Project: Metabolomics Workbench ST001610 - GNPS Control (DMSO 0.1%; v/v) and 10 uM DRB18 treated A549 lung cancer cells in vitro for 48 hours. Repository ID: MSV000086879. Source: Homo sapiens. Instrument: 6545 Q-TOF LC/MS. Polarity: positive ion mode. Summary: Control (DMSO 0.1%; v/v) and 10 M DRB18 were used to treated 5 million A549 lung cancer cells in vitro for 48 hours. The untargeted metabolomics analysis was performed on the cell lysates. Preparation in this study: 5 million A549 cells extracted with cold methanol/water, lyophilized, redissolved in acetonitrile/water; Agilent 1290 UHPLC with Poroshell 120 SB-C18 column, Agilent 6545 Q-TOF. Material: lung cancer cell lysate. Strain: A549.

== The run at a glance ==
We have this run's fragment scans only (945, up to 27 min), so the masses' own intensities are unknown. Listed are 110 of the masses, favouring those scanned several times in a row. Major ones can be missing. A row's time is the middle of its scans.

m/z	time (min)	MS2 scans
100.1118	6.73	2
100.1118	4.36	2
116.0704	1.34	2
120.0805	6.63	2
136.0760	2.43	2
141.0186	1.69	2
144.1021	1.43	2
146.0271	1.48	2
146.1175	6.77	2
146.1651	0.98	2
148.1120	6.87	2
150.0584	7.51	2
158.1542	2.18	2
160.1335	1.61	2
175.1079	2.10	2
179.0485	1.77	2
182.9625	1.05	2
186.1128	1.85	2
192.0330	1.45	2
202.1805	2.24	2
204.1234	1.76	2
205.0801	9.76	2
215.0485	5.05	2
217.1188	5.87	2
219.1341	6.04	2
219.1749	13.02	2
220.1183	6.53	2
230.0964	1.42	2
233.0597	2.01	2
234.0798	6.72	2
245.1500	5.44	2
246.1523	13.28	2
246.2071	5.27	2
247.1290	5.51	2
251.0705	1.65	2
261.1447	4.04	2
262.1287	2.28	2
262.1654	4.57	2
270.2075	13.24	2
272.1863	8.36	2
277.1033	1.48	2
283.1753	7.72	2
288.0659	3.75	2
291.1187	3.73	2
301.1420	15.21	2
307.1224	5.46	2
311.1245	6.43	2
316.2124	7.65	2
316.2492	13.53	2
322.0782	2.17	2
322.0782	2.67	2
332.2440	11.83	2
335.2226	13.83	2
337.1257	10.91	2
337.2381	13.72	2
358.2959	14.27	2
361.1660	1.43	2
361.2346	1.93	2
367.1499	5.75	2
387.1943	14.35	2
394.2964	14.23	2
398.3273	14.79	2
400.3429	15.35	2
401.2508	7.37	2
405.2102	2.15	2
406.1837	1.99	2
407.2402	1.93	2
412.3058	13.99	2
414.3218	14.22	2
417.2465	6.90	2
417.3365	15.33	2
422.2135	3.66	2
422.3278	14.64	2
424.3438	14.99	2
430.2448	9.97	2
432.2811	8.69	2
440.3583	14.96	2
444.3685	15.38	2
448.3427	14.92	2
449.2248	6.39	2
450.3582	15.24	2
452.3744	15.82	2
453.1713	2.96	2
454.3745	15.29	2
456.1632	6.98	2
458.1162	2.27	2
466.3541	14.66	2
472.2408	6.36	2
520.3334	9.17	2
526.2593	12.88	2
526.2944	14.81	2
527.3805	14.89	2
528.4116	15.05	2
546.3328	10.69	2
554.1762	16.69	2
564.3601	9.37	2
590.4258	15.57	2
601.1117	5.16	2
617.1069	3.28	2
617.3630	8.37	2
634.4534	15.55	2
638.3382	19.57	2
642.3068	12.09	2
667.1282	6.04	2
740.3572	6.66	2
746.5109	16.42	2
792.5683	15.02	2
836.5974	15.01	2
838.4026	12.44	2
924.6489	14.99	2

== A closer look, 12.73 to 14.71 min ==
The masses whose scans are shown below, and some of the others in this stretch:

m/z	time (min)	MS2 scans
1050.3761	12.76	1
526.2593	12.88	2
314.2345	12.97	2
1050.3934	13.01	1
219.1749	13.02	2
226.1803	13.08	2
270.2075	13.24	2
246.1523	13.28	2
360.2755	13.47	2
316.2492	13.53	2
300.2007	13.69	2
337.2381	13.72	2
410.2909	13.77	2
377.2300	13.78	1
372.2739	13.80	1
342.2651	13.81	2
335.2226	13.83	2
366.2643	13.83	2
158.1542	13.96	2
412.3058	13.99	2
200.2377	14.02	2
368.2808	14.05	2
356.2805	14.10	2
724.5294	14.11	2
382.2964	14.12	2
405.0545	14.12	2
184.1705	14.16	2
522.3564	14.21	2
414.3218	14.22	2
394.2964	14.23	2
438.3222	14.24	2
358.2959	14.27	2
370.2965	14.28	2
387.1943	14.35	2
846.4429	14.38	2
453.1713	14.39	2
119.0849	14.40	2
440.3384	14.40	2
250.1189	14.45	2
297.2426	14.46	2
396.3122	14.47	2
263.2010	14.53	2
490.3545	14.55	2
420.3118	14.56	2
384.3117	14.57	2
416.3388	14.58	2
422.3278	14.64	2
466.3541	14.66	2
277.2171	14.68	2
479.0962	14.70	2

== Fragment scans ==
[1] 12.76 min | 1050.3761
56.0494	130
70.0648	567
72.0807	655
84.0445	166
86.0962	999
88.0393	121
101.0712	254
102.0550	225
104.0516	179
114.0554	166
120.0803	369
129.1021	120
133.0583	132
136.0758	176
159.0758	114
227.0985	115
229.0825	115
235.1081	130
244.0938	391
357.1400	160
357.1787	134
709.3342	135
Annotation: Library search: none. No formula scored well. Low-mass fragments fit 159.0758 C6H11N2O3+, 136.0758 C8H10NO+, 129.1021 C6H13N2O+, 120.0803 C8H10N+, 114.0554 C5H8NO2+, 102.0550 C4H8NO2+, 101.0712 C4H9N2O+, 88.0393 C3H6NO2+, 86.0962 C5H12N+, 84.0445 C4H6NO+, 72.0807 C4H10N+, 70.0648 C4H8N+, 56.0494 C3H6N+.

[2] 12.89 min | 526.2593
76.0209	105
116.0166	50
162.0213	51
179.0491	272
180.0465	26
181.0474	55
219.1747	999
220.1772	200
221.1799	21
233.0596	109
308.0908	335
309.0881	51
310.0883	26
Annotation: Ion C25H40N3O7S+, likely [M+H]+ of C25H39N3O7S; structure open.
Peak formulas, by exact mass: m/z 309.0881 C14H17N2O4S+; m/z 308.0908 C10H18N3O6S+; m/z 219.1747 C15H23O+; m/z 162.0213 C5H8NO3S+; m/z 116.0166 C4H6NOS+; m/z 76.0209 C2H6NS+

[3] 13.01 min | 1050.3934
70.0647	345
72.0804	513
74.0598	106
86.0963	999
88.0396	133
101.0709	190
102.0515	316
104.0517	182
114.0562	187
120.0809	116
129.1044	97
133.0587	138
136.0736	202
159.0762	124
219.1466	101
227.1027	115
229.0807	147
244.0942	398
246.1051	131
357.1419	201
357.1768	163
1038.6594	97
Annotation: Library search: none. No formula scored well. Low-mass fragments fit 159.0762 C6H11N2O3+, 120.0809 C8H10N+, 101.0709 C4H9N2O+, 88.0396 C3H6NO2+, 86.0963 C5H12N+, 74.0598 C3H8NO+, 72.0804 C4H10N+, 70.0647 C4H8N+.

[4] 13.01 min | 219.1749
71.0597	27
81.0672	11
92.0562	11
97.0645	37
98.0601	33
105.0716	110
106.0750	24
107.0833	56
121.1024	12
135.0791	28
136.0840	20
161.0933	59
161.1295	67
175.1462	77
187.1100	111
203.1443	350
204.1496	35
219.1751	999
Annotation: The ion is C15H23O+.

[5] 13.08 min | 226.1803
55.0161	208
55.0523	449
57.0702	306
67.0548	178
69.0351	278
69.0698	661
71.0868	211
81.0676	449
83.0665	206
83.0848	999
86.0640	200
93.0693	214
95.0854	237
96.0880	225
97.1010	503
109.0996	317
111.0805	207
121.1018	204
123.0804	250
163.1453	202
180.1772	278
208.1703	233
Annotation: The ion is C13H24NO2+.
Peak formulas, by exact mass: m/z 208.1703 C13H22NO+ loss of H2O; m/z 123.0804 C8H11O+; m/z 121.1018 C9H13+; m/z 111.0805 C7H11O+; m/z 97.1010 C7H13+; m/z 95.0854 C7H11+; m/z 93.0693 C7H9+; m/z 83.0848 C6H11+; m/z 69.0698 C5H9+; m/z 67.0548 C5H7+; m/z 57.0702 C4H9+

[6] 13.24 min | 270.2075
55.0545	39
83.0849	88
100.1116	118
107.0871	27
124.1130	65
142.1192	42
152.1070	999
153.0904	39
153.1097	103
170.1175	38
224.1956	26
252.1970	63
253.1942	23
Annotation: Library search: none. Tentative formulas, best first: C15H28NO3+, score 0.91. If right, neutral C15H27NO3, [M+H]+. Assuming C15H28NO3+: peaks explained: 152.1070 C9H14NO+, 100.1116 C6H14N+, 83.0849 C6H11+.

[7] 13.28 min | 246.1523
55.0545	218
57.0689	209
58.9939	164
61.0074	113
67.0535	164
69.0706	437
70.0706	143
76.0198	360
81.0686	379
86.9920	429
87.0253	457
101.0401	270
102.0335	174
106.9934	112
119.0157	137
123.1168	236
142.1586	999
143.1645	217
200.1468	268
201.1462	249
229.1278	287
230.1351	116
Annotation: [M+H]+ of C12H23NO2S; best candidate, uncertain: 2-octyl-1,3-thiazolidine-4-carboxylic acid, CCCCCCCCC1NC(C(=O)O)CS1.
Possible structures for C12H23NO2S [M+H]+ (probability): 0.50 2-octyl-1,3-thiazolidine-4-carboxylic acid, CCCCCCCCC1NC(C(=O)O)CS1; 0.03 2-heptyl-2-methyl-1,3-thiazolidine-4-carboxylic acid, CCCCCCCC1(C)NC(C(=O)O)CS1; 0.47 not listed
Peak formulas, by exact mass: m/z 200.1468 C11H22NS+ loss of CH2O2; m/z 142.1586 C9H20N+; m/z 123.1168 C9H15+; m/z 119.0157 C4H7O2S+; m/z 87.0253 C4H7S+; m/z 69.0706 C5H9+; m/z 67.0535 C5H7+; m/z 58.9939 C2H3S+; m/z 57.0689 C4H9+; m/z 55.0545 C4H7+

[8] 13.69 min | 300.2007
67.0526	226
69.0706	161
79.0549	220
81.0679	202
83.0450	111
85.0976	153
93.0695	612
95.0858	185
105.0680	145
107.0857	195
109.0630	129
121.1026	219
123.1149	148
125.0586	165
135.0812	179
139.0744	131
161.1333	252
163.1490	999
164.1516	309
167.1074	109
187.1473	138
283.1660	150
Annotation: Best ion formula, uncertain: C12H30NO7+. This spectrum alone may not be enough to confirm it.

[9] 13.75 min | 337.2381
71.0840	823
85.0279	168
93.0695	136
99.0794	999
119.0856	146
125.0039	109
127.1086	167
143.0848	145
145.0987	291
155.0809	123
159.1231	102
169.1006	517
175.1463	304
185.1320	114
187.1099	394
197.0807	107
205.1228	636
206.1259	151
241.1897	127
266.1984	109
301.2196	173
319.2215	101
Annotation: The ion is C20H33O4+.

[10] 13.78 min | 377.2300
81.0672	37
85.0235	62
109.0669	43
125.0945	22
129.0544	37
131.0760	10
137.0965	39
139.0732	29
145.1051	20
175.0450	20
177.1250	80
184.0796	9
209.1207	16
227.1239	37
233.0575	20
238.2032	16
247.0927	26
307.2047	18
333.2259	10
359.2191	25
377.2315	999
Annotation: Best ion formula, uncertain: C20H34NaO5+.
Peak formulas, by exact mass: m/z 377.2315 precursor; m/z 359.2191 C20H32NaO4+ loss of H2O; m/z 247.0927 C12H16NaO4+; m/z 227.1239 C10H20NaO4+; m/z 177.1250 C10H18NaO+; m/z 139.0732 C6H12NaO2+; m/z 137.0965 C9H13O+; m/z 129.0544 C6H9O3+

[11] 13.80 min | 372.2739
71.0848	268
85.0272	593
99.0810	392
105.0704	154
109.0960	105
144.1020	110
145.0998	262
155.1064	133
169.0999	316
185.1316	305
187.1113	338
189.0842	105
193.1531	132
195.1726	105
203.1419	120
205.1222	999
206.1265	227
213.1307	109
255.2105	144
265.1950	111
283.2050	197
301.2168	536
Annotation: [M+H]+ of CAR 13:1;O, C20H37NO5 (rule-based lipid annotation). The places of the oxygens and of any double bond are not determined.
Peak formulas, by exact mass: m/z 301.2168 C20H29O2+; m/z 283.2050 C20H27O+; m/z 255.2105 C19H27+; m/z 203.1419 C14H19O+; m/z 187.1113 C13H15O+; m/z 185.1316 C14H17+; m/z 169.0999 C13H13+; m/z 155.1064 C9H15O2+; m/z 144.1020 C7H14NO2+; m/z 105.0704 C8H9+; m/z 99.0810 C6H11O+; m/z 85.0272 C4H5O2+; m/z 71.0848 C5H11+

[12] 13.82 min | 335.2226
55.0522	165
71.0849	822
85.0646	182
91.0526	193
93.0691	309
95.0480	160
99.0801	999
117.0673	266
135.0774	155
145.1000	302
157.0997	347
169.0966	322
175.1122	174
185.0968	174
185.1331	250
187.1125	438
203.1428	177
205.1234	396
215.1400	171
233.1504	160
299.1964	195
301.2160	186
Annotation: The ion is C20H31O4+.

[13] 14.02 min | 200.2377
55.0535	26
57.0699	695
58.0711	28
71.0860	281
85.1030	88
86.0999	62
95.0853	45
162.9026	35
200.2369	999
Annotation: The ion is C13H30N+.
Peak formulas, by exact mass: m/z 200.2369 precursor; m/z 71.0860 C5H11+; m/z 57.0699 C4H9+

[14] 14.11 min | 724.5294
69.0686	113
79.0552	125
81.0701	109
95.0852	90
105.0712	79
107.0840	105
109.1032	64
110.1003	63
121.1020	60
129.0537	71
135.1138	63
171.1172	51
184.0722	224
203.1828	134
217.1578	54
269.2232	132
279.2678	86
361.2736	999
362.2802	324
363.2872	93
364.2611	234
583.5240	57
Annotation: The ion is C41H75NO7P+. Class: Glycerophospholipids.
Peak formulas, by exact mass: m/z 363.2872 C23H39O3+; m/z 362.2802 C19H41NO3P+; m/z 361.2736 C23H37O3+; m/z 279.2678 C19H35O+; m/z 217.1578 C15H21O+; m/z 184.0722 C5H15NO4P+; m/z 171.1172 C13H15+; m/z 129.0537 C6H9O3+; m/z 95.0852 C7H11+; m/z 81.0701 C6H9+

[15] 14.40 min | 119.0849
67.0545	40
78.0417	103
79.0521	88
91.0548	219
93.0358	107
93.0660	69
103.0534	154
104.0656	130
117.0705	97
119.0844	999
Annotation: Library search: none. No formula scored well. Low-mass fragments fit 117.0705 C9H9+, 103.0534 C8H7+, 91.0548 C7H7+, 67.0545 C5H7+.

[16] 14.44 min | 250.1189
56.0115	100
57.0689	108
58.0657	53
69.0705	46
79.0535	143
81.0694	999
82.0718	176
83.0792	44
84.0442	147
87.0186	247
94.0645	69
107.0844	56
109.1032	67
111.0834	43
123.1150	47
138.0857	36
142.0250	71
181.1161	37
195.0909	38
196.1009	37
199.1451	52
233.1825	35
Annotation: Ion C12H16N3O3+, likely [M+H]+ of C12H15N3O3; structure open.
Peak formulas, by exact mass: m/z 142.0250 C4H4N3O3+; m/z 107.0844 C8H11+; m/z 94.0645 C6H8N+; m/z 87.0186 C2H3N2O2+; m/z 84.0442 C4H6NO+; m/z 81.0694 C6H9+; m/z 79.0535 C6H7+; m/z 69.0705 C5H9+; m/z 58.0657 C3H8N+; m/z 57.0689 C4H9+

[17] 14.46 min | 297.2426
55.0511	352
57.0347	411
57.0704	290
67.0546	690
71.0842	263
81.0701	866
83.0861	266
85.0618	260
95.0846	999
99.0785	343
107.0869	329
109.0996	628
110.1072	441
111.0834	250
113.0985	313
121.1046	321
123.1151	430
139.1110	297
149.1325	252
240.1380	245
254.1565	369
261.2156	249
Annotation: The ion is C18H33O3+. Some main peaks are unassigned, so the spectrum may be mixed.

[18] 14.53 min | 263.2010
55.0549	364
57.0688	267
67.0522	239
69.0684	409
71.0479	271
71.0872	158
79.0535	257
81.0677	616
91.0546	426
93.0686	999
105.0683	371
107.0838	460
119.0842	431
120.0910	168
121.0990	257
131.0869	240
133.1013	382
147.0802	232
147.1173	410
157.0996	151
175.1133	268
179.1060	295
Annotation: The ion is C17H27O2+.

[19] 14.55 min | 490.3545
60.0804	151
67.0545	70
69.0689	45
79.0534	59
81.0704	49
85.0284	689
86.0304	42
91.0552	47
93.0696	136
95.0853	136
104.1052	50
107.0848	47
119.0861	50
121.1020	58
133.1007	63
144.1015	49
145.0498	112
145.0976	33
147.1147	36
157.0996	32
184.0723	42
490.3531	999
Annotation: Tentatively the lipid CAR 22:5;O (C29H47NO5, [M+H]+).
Peak formulas, by exact mass: m/z 490.3531 precursor; m/z 145.0498 C6H9O4+; m/z 144.1015 C7H14NO2+; m/z 133.1007 C10H13+; m/z 119.0861 C9H11+; m/z 107.0848 C8H11+; m/z 95.0853 C7H11+; m/z 93.0696 C7H9+; m/z 85.0284 C4H5O2+; m/z 81.0704 C6H9+; m/z 79.0534 C6H7+; m/z 69.0689 C5H9+; m/z 67.0545 C5H7+; m/z 60.0804 C3H10N+

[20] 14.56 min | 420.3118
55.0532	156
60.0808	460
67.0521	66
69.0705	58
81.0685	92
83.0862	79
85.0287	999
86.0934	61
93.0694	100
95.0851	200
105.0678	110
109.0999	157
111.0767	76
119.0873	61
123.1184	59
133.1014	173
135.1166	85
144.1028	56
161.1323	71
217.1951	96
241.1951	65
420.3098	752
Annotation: Tentatively the lipid CAR 18:4 (C25H41NO4, [M+H]+).
Peak formulas, by exact mass: m/z 420.3098 precursor; m/z 241.1951 C18H25+; m/z 217.1951 C16H25+; m/z 161.1323 C12H17+; m/z 135.1166 C10H15+; m/z 133.1014 C10H13+; m/z 95.0851 C7H11+; m/z 93.0694 C7H9+; m/z 85.0287 C4H5O2+; m/z 83.0862 C6H11+; m/z 69.0705 C5H9+; m/z 60.0808 C3H10N+; m/z 55.0532 C4H7+

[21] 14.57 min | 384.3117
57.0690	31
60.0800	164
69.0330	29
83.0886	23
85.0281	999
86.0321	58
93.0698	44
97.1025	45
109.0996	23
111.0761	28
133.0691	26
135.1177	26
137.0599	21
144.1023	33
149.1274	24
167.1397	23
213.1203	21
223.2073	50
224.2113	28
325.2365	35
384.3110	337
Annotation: acylcarnitine; CAR 15:1; C22H41NO4; [M+H]+. The chain is known only by its carbons and double bonds.
Peak formulas, by exact mass: m/z 384.3110 precursor; m/z 93.0698 C7H9+; m/z 85.0281 C4H5O2+; m/z 60.0800 C3H10N+

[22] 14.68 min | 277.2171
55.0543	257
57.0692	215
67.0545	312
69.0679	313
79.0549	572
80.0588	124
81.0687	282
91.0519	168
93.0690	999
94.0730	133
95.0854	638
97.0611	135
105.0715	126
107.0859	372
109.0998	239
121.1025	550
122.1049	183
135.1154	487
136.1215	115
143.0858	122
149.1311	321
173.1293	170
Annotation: The ion is C18H29O2+. A better scan would help confirm this.
Peak formulas, by exact mass: m/z 149.1311 C11H17+; m/z 143.0858 C11H11+; m/z 107.0859 C8H11+; m/z 95.0854 C7H11+; m/z 93.0690 C7H9+; m/z 81.0687 C6H9+; m/z 79.0549 C6H7+; m/z 67.0545 C5H7+; m/z 57.0692 C4H9+; m/z 55.0543 C4H7+

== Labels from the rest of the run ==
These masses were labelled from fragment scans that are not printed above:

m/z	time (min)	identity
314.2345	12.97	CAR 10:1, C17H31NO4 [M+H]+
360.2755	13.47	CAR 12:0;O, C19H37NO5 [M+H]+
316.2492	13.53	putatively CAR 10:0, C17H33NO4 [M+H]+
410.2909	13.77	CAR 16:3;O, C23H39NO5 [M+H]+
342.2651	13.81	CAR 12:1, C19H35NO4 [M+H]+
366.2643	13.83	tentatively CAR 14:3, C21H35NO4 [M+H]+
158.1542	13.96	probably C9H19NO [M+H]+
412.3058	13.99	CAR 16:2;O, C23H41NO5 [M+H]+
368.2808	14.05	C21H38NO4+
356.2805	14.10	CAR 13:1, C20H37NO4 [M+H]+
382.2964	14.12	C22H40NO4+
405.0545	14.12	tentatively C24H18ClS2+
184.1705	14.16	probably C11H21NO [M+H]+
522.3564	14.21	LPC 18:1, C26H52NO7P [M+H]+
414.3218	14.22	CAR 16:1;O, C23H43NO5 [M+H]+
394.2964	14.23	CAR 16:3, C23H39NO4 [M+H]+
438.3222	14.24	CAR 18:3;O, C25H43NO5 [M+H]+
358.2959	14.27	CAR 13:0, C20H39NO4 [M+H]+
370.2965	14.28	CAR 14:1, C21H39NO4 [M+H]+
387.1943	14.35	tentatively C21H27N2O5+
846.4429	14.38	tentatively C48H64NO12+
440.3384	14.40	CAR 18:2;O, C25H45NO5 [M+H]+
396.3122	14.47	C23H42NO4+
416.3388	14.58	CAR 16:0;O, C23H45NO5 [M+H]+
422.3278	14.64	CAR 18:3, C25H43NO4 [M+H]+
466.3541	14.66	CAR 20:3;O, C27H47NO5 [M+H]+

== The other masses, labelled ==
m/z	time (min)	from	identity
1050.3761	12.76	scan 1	unlabelled
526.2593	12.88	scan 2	probably C25H39N3O7S [M+H]+
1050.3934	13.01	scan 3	unlabelled
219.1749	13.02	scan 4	probably C15H23O+
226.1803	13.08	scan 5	C13H24NO2+
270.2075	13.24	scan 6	unlabelled
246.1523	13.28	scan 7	tentatively 2-octyl-1,3-thiazolidine-4-carboxylic acid, C12H23NO2S [M+H]+
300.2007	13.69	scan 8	tentatively C12H30NO7+
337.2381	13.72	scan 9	probably C20H33O4+
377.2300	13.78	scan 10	tentatively C20H34NaO5+
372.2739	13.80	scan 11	CAR 13:1;O, C20H37NO5 [M+H]+
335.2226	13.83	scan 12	probably C20H31O4+
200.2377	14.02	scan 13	C13H30N+
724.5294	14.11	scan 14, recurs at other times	C41H75NO7P+ (perhaps background, or a peak's tail)
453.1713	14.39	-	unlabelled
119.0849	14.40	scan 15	unlabelled
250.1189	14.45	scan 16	probably C12H15N3O3 [M+H]+
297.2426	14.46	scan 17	probably C18H33O3+ (the spectrum may be mixed)
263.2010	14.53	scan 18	probably C17H27O2+
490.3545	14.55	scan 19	tentatively CAR 22:5;O, C29H47NO5 [M+H]+
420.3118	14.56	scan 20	tentatively CAR 18:4, C25H41NO4 [M+H]+
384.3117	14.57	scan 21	CAR 15:1, C22H41NO4 [M+H]+
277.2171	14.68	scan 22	probably C18H29O2+
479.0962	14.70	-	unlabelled